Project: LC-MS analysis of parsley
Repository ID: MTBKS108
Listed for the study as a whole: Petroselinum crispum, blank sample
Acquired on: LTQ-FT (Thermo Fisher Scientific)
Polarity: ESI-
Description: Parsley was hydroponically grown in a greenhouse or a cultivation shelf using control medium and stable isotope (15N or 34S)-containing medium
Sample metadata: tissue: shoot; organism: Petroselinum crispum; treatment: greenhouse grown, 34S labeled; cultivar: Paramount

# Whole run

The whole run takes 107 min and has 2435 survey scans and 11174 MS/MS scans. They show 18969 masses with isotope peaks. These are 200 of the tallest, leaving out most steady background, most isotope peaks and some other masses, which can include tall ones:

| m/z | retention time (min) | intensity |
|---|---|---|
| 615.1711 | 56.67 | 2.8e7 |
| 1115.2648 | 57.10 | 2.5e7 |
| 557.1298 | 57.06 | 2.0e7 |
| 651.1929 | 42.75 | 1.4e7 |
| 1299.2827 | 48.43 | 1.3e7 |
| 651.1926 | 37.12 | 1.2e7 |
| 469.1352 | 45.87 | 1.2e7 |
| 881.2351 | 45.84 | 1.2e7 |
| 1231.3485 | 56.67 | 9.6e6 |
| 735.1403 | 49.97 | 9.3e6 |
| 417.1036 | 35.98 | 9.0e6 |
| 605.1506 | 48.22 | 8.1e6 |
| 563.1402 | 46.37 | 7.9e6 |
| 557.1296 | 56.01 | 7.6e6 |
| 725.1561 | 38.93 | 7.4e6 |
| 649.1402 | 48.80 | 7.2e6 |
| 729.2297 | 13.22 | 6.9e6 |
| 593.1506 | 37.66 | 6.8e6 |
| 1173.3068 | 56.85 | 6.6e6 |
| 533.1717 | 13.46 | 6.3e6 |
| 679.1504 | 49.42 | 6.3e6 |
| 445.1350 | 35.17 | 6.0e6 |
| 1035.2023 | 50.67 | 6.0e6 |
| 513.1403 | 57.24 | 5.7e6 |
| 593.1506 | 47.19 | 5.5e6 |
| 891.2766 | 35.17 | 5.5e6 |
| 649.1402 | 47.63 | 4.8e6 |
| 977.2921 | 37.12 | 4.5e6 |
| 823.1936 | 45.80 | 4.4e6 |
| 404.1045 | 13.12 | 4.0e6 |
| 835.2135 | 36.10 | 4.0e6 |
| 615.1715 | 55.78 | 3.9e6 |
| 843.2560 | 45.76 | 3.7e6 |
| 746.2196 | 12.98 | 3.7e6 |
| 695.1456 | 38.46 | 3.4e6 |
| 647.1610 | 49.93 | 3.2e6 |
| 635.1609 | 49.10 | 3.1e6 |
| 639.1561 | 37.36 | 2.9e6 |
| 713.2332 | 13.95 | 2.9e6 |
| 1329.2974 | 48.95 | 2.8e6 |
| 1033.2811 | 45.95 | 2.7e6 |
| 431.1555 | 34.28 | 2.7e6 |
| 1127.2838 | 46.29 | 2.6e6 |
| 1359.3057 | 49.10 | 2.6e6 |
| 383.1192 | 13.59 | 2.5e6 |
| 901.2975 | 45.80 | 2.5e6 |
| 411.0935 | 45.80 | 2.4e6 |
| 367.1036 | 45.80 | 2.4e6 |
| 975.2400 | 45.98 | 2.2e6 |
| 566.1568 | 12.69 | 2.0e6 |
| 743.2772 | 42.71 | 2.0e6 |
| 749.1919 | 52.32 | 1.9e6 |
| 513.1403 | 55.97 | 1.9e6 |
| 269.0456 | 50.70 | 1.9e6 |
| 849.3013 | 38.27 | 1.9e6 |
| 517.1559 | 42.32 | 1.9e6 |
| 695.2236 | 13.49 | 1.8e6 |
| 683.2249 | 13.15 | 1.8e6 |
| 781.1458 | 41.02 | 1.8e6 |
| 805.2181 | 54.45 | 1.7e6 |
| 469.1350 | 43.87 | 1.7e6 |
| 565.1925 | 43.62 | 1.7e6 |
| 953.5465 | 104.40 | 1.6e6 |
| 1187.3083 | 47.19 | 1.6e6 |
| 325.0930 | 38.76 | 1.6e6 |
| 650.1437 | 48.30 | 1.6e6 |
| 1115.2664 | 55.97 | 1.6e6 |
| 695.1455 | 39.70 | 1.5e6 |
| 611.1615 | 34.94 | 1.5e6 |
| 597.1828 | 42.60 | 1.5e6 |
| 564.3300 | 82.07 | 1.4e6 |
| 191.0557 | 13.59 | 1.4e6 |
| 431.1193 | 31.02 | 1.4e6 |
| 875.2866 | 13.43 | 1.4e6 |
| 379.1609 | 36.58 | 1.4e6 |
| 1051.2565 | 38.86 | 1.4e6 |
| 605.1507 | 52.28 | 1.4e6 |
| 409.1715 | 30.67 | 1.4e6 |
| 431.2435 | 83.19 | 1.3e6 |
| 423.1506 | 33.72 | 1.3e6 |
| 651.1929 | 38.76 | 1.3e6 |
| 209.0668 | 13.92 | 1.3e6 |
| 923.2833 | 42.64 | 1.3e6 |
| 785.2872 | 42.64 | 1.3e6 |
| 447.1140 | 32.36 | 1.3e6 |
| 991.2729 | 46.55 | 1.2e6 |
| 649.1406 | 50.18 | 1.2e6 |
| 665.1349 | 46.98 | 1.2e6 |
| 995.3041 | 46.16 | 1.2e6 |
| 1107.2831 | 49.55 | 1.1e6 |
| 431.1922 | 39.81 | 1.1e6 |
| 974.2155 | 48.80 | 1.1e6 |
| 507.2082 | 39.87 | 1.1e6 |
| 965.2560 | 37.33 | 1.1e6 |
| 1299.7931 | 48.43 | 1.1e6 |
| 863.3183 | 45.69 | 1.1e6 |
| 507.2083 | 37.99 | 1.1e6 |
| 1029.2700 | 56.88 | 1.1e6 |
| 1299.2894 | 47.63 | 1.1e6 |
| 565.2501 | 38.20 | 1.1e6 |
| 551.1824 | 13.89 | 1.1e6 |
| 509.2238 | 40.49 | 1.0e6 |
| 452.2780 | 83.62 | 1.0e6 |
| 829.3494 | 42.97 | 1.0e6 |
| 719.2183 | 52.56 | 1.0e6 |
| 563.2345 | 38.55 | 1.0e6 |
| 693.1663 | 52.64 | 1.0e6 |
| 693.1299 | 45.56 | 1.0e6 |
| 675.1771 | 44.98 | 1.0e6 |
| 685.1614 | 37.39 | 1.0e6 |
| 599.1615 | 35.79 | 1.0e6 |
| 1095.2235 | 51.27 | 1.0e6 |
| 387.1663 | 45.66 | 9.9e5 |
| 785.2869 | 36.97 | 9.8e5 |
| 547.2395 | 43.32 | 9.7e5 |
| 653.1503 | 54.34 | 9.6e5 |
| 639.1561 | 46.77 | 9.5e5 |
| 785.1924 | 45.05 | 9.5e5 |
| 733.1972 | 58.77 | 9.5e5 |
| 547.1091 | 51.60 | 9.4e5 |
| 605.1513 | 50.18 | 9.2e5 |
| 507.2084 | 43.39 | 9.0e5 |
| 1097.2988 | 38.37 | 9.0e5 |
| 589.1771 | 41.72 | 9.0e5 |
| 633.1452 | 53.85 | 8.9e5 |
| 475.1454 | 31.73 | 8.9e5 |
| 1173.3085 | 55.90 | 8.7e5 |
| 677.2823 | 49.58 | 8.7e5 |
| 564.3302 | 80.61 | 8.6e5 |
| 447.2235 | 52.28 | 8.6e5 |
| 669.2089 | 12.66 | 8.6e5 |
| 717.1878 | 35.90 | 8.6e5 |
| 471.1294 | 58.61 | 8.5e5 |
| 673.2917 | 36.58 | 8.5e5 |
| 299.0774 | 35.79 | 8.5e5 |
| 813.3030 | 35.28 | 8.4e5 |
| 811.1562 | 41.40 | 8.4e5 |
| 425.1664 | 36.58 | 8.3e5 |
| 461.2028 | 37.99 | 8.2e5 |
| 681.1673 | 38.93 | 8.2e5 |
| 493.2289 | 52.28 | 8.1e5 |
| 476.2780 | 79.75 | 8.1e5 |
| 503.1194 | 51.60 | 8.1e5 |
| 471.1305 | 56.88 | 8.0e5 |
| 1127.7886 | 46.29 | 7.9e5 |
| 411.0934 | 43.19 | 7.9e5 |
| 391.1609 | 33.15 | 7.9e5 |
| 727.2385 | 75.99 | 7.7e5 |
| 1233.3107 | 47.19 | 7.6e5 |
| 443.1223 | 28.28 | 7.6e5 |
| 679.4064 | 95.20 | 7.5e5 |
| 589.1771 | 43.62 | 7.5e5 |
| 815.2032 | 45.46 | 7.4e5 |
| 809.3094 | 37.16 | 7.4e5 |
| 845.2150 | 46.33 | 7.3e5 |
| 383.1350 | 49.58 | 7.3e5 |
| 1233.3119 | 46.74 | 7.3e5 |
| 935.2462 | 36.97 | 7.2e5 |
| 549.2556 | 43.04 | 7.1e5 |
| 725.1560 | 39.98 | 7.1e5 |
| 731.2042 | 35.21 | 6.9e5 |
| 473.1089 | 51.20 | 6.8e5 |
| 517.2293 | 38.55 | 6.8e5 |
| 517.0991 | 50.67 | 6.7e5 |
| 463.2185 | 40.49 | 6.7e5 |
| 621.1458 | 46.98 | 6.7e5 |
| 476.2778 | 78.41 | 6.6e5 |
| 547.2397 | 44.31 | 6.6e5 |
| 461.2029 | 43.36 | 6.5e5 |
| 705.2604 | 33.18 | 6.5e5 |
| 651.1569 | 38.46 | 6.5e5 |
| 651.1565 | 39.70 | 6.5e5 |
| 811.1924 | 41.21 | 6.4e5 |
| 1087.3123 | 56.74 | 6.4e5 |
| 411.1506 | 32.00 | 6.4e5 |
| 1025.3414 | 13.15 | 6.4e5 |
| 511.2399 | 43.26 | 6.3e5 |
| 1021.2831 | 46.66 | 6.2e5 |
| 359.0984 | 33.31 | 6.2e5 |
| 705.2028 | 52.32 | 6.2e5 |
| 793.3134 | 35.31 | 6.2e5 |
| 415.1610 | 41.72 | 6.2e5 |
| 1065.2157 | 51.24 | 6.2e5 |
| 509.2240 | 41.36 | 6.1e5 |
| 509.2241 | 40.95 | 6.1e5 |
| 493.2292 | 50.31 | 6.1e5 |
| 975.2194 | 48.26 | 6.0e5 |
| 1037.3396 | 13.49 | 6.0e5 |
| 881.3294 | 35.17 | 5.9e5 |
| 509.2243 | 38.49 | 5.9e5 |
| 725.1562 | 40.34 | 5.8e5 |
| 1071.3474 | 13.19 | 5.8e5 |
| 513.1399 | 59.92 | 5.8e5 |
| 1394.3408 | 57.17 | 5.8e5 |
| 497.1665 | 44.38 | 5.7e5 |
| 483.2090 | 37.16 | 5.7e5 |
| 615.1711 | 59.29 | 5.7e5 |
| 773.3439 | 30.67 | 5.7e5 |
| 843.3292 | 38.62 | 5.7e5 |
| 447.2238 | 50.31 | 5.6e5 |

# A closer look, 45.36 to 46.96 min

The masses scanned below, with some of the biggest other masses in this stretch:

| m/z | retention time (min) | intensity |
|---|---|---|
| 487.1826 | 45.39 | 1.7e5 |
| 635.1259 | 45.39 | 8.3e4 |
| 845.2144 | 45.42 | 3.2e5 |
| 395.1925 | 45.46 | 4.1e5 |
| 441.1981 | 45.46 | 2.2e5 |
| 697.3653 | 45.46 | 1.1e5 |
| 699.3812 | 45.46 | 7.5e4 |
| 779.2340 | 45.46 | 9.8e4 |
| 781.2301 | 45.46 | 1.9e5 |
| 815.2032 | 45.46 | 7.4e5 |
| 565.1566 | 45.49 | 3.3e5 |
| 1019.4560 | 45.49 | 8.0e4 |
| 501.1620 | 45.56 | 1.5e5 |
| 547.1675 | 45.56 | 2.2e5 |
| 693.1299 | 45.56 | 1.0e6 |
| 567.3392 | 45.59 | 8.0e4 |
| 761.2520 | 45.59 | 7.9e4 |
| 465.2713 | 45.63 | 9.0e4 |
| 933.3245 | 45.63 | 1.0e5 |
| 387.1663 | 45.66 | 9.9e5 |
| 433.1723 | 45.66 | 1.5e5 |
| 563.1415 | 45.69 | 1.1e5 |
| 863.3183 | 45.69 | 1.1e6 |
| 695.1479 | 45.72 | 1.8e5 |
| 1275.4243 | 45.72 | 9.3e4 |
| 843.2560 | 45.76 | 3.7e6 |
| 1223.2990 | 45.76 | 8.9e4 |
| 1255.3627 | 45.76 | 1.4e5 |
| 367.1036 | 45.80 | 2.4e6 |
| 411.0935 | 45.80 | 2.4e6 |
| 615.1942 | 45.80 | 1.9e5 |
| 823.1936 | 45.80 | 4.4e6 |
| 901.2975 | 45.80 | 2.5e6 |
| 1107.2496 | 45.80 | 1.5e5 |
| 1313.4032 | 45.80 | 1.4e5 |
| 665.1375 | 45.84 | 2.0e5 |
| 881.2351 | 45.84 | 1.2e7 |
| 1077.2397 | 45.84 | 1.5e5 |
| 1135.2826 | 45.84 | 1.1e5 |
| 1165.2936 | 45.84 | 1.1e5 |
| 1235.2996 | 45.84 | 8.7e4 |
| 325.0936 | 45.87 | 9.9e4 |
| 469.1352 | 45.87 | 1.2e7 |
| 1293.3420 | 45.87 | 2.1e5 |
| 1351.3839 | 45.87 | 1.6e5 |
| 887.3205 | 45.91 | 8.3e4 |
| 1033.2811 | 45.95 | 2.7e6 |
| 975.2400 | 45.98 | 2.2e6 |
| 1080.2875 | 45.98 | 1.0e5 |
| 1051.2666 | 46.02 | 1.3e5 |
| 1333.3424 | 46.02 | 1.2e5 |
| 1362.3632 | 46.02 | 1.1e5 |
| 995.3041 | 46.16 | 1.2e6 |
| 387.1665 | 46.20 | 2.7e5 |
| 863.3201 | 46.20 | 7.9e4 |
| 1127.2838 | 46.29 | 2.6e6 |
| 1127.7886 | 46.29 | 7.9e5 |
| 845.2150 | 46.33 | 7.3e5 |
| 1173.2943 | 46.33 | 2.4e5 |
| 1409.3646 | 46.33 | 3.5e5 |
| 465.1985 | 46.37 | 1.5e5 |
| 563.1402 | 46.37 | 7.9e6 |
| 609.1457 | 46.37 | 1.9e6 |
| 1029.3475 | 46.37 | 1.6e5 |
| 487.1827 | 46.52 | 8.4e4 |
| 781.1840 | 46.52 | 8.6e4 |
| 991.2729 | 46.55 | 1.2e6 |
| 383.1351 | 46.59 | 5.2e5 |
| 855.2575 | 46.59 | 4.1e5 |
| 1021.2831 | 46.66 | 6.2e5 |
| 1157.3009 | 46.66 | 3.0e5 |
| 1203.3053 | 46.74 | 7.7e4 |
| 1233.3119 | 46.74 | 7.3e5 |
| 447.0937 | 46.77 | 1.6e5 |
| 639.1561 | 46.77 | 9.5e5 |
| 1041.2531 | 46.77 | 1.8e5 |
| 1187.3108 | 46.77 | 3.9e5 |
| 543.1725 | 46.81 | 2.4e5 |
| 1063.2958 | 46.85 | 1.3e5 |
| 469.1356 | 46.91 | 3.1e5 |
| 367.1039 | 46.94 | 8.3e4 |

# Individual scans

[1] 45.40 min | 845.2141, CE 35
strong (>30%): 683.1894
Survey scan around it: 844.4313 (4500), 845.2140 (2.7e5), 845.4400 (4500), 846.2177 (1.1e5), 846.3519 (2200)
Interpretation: Ion formula probably C39H41O21-. A better scan would help confirm this.

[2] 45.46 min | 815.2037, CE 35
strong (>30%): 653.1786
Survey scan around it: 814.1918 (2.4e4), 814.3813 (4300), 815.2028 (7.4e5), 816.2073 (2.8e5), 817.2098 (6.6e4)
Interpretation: Ion formula C38H39O20-; adduct and structure open. A better scan would help confirm this.

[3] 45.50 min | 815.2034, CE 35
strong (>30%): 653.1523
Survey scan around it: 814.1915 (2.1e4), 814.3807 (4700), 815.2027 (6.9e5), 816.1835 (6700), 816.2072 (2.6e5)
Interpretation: C38H39O20-; most likely C38H40O20 as [M-H]-. No structure assigned.
Peaks:
653.1523 C32H29O15- (C6H10O5 lost)

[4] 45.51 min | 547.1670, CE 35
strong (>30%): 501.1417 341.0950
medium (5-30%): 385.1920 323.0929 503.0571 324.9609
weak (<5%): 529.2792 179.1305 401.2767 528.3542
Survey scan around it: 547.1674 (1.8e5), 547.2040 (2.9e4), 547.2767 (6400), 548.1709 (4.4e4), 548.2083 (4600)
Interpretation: Ion formula probably C23H31O15-. A better scan would help confirm this. Much of the strong signal is not assigned to this ion.

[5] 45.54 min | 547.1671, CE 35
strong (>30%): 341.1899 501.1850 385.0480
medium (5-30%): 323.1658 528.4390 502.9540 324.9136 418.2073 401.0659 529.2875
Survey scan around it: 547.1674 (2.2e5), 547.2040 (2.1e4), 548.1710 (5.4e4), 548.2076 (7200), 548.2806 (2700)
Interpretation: Ion formula probably C23H31O15-. A better scan would help confirm this. Much of the strong signal is not assigned to this ion.

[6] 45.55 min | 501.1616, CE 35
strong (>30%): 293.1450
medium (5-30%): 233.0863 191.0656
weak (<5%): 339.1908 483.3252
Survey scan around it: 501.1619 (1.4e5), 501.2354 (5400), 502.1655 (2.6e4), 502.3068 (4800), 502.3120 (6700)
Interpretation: Ion formula probably C22H29O13-. Another ion of the same compound would help confirm this.

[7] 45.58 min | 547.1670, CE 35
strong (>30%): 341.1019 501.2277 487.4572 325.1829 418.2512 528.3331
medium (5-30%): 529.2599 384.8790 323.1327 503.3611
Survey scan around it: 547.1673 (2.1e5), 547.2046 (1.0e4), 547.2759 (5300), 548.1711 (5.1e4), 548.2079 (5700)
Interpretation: Ion formula probably C23H31O15-. A better scan would help confirm this. Much of the strong signal is not assigned to this ion.

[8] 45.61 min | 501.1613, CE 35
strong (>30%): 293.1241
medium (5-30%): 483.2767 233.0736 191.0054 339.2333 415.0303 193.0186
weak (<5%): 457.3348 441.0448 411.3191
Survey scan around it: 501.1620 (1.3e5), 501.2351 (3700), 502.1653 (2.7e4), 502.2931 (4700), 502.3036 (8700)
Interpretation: Ion formula probably C22H29O13-. Another ion of the same compound would help confirm this.
Peaks:
293.1241 C12H21O8-

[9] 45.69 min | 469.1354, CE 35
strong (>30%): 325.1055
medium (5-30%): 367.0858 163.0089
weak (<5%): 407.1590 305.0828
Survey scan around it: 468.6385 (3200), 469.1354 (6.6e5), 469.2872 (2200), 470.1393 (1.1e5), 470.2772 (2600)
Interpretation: Ion formula C21H25O12-; adduct and structure open. A better scan would help confirm this.

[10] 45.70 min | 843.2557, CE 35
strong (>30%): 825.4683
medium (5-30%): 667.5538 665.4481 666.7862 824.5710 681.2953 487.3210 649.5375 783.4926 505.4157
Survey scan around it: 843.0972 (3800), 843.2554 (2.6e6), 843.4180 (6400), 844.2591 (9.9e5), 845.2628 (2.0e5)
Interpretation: Ion formula probably C37H47O22-. Much of the strong signal is not assigned to this ion.

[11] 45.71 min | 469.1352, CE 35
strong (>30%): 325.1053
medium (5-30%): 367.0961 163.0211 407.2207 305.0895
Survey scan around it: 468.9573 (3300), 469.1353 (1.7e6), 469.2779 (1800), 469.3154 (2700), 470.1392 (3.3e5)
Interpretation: Ion formula C21H25O12-; adduct and structure open. A better scan would help confirm this.

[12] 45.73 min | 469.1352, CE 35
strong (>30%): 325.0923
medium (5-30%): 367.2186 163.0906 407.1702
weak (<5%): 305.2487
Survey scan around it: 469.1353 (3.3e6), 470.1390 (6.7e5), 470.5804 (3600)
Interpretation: Ion formula probably C21H25O12-.
Peaks:
325.0923 C15H17O8- (C6H8O4 lost)

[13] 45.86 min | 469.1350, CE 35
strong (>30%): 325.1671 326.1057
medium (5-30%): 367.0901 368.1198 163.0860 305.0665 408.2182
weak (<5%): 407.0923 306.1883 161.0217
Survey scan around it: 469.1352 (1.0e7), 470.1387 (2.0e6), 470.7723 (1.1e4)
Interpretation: Ion formula probably C21H25O12-.

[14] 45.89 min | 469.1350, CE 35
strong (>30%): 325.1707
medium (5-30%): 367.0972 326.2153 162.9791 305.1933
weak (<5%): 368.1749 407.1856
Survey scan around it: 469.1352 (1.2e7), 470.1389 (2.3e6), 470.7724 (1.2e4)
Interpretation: Ion formula C21H25O12-; adduct and structure open. A better scan would help confirm this. Much of the strong signal is not assigned to this ion.

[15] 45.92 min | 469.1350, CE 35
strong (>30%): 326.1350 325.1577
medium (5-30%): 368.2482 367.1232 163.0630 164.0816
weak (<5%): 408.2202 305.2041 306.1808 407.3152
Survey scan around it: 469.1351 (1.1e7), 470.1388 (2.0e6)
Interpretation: Ion formula C21H25O12-; adduct and structure open. A better scan would help confirm this.

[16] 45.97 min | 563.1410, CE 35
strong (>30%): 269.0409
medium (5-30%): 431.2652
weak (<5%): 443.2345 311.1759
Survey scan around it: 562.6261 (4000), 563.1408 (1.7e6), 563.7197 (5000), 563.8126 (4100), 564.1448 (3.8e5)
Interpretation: C26H27O14-; most likely C26H28O14 as [M-H]-. No structure assigned.
Structure candidates for C26H28O14 [M-H]-, most likely first:
Apiin, O=c1cc(-c2ccc(O)cc2)oc2cc(OC3OC(CO)C(O)C(O)C3OC3OCC(O)(CO)C3O)cc(O)c12 (26%)
O=c1cc(-c2ccc(O)cc2)oc2cc(OC3OC(CO)C(OC4OCC(O)(CO)C4O)C(O)C3O)cc(O)c12 (6%)
O=c1cc(-c2ccc(OC3OC(CO)C(OC4OC(CO)C(O)C4O)C(O)C3O)cc2)oc2cc(O)cc(O)c12 (5%)
O=c1cc(-c2ccc(O)cc2)oc2cc(OC3OC(CO)C(O)C(O)C3OC3OCC(O)C(O)C3O)cc(O)c12 (4%)
lucidin 3-O-beta-primveroside, O=C1c2ccccc2C(=O)c2c1cc(OC1OC(COC3OCC(O)C(O)C3O)C(O)C(O)C1O)c(CO)c2O (4%)
not listed (55%)

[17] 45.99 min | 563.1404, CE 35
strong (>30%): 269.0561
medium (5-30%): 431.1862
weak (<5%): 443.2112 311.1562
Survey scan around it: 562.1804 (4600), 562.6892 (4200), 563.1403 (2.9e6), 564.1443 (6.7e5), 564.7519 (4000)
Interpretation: Ion formula probably C26H27O14-. A better scan would help confirm this. Much of the strong signal is not assigned to this ion.

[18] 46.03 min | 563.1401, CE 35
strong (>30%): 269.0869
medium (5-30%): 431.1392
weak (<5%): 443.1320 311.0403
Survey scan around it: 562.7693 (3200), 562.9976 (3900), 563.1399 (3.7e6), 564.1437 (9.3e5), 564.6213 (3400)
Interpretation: Ion formula C26H27O14-; adduct and structure open. A better scan would help confirm this.
Structure candidates for C26H28O14 [M-H]-, most likely first:
Apiin, O=c1cc(-c2ccc(O)cc2)oc2cc(OC3OC(CO)C(O)C(O)C3OC3OCC(O)(CO)C3O)cc(O)c12 (12%)
O=c1cc(-c2ccc(O)cc2)oc2cc(OC3OC(CO)C(OC4OCC(O)(CO)C4O)C(O)C3O)cc(O)c12 (3%)
not listed (85%)
Peaks:
269.0869 C9H17O9-

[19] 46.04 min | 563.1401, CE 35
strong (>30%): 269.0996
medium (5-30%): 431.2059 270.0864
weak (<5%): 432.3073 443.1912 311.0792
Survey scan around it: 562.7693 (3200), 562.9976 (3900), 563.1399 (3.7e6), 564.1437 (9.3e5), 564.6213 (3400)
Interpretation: Ion formula probably C26H27O14-. A better scan would help confirm this.

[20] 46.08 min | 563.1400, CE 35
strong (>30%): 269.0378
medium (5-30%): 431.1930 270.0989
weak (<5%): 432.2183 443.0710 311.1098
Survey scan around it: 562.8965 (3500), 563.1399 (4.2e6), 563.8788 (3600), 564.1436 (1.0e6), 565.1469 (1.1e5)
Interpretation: Ion formula probably C26H27O14-. A better scan would help confirm this.

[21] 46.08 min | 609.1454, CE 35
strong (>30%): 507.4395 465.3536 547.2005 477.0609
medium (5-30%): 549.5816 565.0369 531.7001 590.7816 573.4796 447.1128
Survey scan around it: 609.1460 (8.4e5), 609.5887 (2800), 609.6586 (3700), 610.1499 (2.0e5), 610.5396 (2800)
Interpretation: Appears at about the same time as scan 16, and together they fit one molecule, C26H28O14, as [M-H]- there and [M+HCOO]- here. That would make the ion C27H29O16-.

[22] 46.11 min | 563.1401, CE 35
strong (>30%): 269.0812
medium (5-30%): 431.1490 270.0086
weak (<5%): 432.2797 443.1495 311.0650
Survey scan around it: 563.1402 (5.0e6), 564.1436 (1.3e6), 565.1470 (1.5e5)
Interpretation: Ion formula probably C26H27O14-.
Structure candidates for C25H26O12 [M+HCOO]-, most likely first:
6'-Malonyl-3-Glu Medicarpin (NMR), COc1ccc2c(c1)OC1c3ccc(OC4OC(COC(=O)CC(=O)O)C(O)C(O)C4O)cc3OCC21 (44%)
not listed (56%)
Peaks:
269.0812 C16H13O4-

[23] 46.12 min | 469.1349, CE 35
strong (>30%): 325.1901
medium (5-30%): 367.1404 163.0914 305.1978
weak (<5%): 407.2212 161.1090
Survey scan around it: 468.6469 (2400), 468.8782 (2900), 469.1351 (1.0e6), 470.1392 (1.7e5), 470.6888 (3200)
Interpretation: Ion formula C21H25O12-; adduct and structure open. A better scan would help confirm this. Much of the strong signal is not assigned to this ion.

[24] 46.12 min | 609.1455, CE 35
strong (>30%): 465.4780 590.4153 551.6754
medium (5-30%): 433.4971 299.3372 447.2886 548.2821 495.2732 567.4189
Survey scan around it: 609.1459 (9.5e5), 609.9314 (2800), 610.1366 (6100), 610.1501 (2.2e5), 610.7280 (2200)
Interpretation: Appears at about the same time as scan 16, and together they fit one molecule, C26H28O14, as [M-H]- there and [M+HCOO]- here. So this ion is probably C27H29O16-.

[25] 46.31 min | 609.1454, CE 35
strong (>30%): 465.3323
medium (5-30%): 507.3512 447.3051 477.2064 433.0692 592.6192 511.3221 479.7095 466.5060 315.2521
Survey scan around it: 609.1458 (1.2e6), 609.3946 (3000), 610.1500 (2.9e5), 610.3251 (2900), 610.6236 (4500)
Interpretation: This mass peaks at the same time as that of scan 16, and the two masses fit one molecule, C26H28O14, as [M-H]- there and [M+HCOO]- here. That would make the ion C27H29O16-.

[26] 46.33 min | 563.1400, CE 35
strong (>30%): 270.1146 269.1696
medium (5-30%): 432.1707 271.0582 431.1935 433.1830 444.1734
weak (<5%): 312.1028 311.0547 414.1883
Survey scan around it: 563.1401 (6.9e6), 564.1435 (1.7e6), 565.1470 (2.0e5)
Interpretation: Ion formula probably C26H27O14-. Another ion of the same compound would help confirm this. Much of the strong signal is not assigned to this ion.

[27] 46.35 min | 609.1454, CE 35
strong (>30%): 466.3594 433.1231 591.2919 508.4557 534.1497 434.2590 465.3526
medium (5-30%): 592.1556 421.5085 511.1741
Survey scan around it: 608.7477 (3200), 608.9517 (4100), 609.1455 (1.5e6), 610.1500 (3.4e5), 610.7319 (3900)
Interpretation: This mass peaks at the same time as that of scan 16, and together they fit one molecule, C26H28O14, as [M-H]- there and [M+HCOO]- here. That would make the ion C27H29O16-.

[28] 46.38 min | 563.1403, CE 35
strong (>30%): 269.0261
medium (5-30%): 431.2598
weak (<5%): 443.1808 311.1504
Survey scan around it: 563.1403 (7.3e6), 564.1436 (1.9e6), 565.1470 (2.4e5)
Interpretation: Ion formula probably C26H27O14-. Another ion of the same compound would help confirm this.

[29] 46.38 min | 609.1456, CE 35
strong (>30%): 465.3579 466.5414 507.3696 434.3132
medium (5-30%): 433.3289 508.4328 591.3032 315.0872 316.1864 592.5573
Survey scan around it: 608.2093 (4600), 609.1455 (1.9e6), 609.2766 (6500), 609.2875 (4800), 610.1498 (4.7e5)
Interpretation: This mass peaks at the same time as that of scan 16, and together they fit one molecule, C26H28O14, as [M-H]- there and [M+HCOO]- here. That would make the ion C27H29O16-.

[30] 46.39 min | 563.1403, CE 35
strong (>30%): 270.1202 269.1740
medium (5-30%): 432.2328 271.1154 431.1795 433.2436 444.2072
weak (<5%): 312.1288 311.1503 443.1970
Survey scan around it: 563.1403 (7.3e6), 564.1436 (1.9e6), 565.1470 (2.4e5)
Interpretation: Ion formula probably C26H27O14-. Another ion of the same compound would help confirm this. Much of the strong signal is not assigned to this ion.

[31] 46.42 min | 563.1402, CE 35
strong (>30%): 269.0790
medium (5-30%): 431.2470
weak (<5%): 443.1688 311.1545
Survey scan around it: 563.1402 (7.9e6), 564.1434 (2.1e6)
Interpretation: Ion formula probably C26H27O14-. Another ion of the same compound would help confirm this. Much of the strong signal is not assigned to this ion.

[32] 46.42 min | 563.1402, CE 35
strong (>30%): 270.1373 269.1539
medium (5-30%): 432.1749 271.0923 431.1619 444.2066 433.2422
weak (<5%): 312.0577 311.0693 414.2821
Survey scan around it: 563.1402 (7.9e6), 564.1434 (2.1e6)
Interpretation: Ion formula probably C26H27O14-. Another ion of the same compound would help confirm this. Much of the strong signal is not assigned to this ion.

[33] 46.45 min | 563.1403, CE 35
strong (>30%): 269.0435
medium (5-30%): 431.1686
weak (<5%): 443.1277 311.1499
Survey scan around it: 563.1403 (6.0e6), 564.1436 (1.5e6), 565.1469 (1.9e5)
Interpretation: Ion formula C26H27O14-; adduct and structure open. A better scan would help confirm this.

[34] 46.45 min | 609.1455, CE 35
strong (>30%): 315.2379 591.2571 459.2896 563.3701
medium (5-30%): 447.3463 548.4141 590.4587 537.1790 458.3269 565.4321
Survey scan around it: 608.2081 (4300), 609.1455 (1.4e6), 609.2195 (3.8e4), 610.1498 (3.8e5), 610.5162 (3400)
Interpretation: This mass peaks at the same time as that of scan 16, and the two masses fit one molecule, C26H28O14, as [M-H]- there and [M+HCOO]- here. That would make the ion C27H29O16-.

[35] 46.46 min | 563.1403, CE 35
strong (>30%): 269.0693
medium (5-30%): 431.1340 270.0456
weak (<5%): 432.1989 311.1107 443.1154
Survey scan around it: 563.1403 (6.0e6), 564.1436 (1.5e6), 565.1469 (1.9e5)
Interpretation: Ion formula probably C26H27O14-. Another ion of the same compound would help confirm this.

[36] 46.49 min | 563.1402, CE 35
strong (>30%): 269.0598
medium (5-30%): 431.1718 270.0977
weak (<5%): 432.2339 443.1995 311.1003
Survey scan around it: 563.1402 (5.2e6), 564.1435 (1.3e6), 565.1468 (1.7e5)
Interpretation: Ion formula probably C26H27O14-. Another ion of the same compound would help confirm this.
Peaks:
431.1718 C23H27O8- (C3O6 lost)

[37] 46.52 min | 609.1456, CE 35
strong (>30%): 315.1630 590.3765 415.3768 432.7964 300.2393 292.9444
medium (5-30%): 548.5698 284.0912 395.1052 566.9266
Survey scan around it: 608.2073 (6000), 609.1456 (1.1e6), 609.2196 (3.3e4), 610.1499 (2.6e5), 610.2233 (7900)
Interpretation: This mass peaks at the same time as that of scan 16, and the two masses fit one molecule, C26H28O14, as [M-H]- there and [M+HCOO]- here. The ion is then C27H29O16-.

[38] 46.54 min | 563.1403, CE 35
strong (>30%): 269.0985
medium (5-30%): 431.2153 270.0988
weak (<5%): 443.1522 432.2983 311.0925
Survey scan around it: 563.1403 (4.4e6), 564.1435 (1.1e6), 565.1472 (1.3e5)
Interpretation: Ion formula probably C26H27O14-. Another ion of the same compound would help confirm this.

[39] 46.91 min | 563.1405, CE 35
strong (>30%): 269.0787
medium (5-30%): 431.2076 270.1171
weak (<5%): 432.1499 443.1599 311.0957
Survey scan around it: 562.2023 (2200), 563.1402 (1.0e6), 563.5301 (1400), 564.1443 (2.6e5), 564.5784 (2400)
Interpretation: Ion formula C26H27O14-; adduct and structure open. A better scan would help confirm this. Much of the strong signal is not assigned to this ion.

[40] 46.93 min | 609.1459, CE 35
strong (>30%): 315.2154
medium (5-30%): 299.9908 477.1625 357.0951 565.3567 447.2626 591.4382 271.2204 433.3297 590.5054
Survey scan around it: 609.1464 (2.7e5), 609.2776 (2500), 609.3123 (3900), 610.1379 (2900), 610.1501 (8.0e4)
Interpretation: This mass peaks at the same time as that of scan 16, and together they fit one molecule, C26H28O14, as [M-H]- there and [M+HCOO]- here. The ion is then C27H29O16-.

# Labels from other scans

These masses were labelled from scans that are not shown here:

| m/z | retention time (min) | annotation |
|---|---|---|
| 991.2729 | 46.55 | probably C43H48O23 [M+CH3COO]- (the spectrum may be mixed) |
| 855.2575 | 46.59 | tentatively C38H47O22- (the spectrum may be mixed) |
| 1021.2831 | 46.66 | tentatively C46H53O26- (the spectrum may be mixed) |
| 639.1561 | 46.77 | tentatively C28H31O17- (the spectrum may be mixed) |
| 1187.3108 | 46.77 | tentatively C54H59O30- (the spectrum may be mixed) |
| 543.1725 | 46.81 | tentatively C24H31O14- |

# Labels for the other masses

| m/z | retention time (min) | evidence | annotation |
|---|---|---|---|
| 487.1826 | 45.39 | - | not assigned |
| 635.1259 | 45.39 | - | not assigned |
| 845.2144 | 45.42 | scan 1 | tentatively C39H41O21- |
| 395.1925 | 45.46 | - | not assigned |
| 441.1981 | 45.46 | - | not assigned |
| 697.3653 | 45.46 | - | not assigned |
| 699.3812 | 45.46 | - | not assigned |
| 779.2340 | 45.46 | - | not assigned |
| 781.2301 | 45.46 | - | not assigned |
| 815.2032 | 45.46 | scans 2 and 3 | probably C38H40O20 [M-H]- |
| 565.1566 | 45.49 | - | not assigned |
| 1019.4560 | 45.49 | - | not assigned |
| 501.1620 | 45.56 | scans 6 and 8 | tentatively C22H29O13- |
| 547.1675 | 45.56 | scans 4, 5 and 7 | tentatively C23H31O15- (the spectrum may be mixed) |
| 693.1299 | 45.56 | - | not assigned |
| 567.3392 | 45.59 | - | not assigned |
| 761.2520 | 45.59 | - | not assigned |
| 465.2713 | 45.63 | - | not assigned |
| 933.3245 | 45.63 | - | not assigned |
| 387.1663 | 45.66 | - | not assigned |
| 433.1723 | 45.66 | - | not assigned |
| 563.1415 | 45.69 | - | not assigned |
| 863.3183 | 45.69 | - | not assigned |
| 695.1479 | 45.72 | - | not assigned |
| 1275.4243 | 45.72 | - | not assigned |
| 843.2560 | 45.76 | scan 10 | tentatively C37H47O22- (the spectrum may be mixed) |
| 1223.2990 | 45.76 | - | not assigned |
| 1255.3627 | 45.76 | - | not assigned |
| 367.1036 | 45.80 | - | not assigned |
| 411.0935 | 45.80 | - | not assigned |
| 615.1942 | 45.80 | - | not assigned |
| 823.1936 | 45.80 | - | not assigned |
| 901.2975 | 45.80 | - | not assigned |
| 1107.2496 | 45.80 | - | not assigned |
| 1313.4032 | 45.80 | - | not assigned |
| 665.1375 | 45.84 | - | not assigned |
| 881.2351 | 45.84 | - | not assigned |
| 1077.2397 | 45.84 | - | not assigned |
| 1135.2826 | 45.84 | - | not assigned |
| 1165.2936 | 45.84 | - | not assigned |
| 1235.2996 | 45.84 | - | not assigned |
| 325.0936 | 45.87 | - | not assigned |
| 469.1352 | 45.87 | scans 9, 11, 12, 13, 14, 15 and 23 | probably C21H25O12- |
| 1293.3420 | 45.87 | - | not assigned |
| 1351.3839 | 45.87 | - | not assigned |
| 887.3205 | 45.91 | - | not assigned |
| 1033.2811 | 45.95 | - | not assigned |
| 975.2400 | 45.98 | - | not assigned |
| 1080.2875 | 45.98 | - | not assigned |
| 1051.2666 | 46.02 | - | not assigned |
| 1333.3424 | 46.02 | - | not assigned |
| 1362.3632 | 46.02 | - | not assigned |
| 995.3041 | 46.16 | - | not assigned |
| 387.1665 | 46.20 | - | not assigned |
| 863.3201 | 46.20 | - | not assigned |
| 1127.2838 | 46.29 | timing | probably [2M-H]- of the molecule that gives 563.1402 (C26H28O14) |
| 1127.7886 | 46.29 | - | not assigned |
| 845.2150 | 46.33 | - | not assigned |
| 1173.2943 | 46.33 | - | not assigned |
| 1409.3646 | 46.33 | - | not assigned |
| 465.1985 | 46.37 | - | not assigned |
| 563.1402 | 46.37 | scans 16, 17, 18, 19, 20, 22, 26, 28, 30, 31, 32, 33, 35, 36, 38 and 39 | probably C26H28O14 [M-H]- |
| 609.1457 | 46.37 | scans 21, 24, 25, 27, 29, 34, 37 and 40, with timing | probably [M+HCOO]- of the molecule that gives 563.1402 (C26H28O14) |
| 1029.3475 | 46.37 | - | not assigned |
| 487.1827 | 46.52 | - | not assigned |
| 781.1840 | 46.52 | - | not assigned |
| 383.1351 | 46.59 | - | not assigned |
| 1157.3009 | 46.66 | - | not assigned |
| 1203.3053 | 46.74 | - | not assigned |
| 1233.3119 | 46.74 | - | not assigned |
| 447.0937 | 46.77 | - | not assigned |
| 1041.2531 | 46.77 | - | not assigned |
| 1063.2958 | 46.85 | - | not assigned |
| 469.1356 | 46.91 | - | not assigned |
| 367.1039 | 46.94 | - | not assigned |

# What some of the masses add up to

- At 46.37 min, 3 masses probably come from one molecule, C26H28O14: 563.1402 [M-H]-, 609.1457 [M+HCOO]- and 1127.2838 [2M-H]-.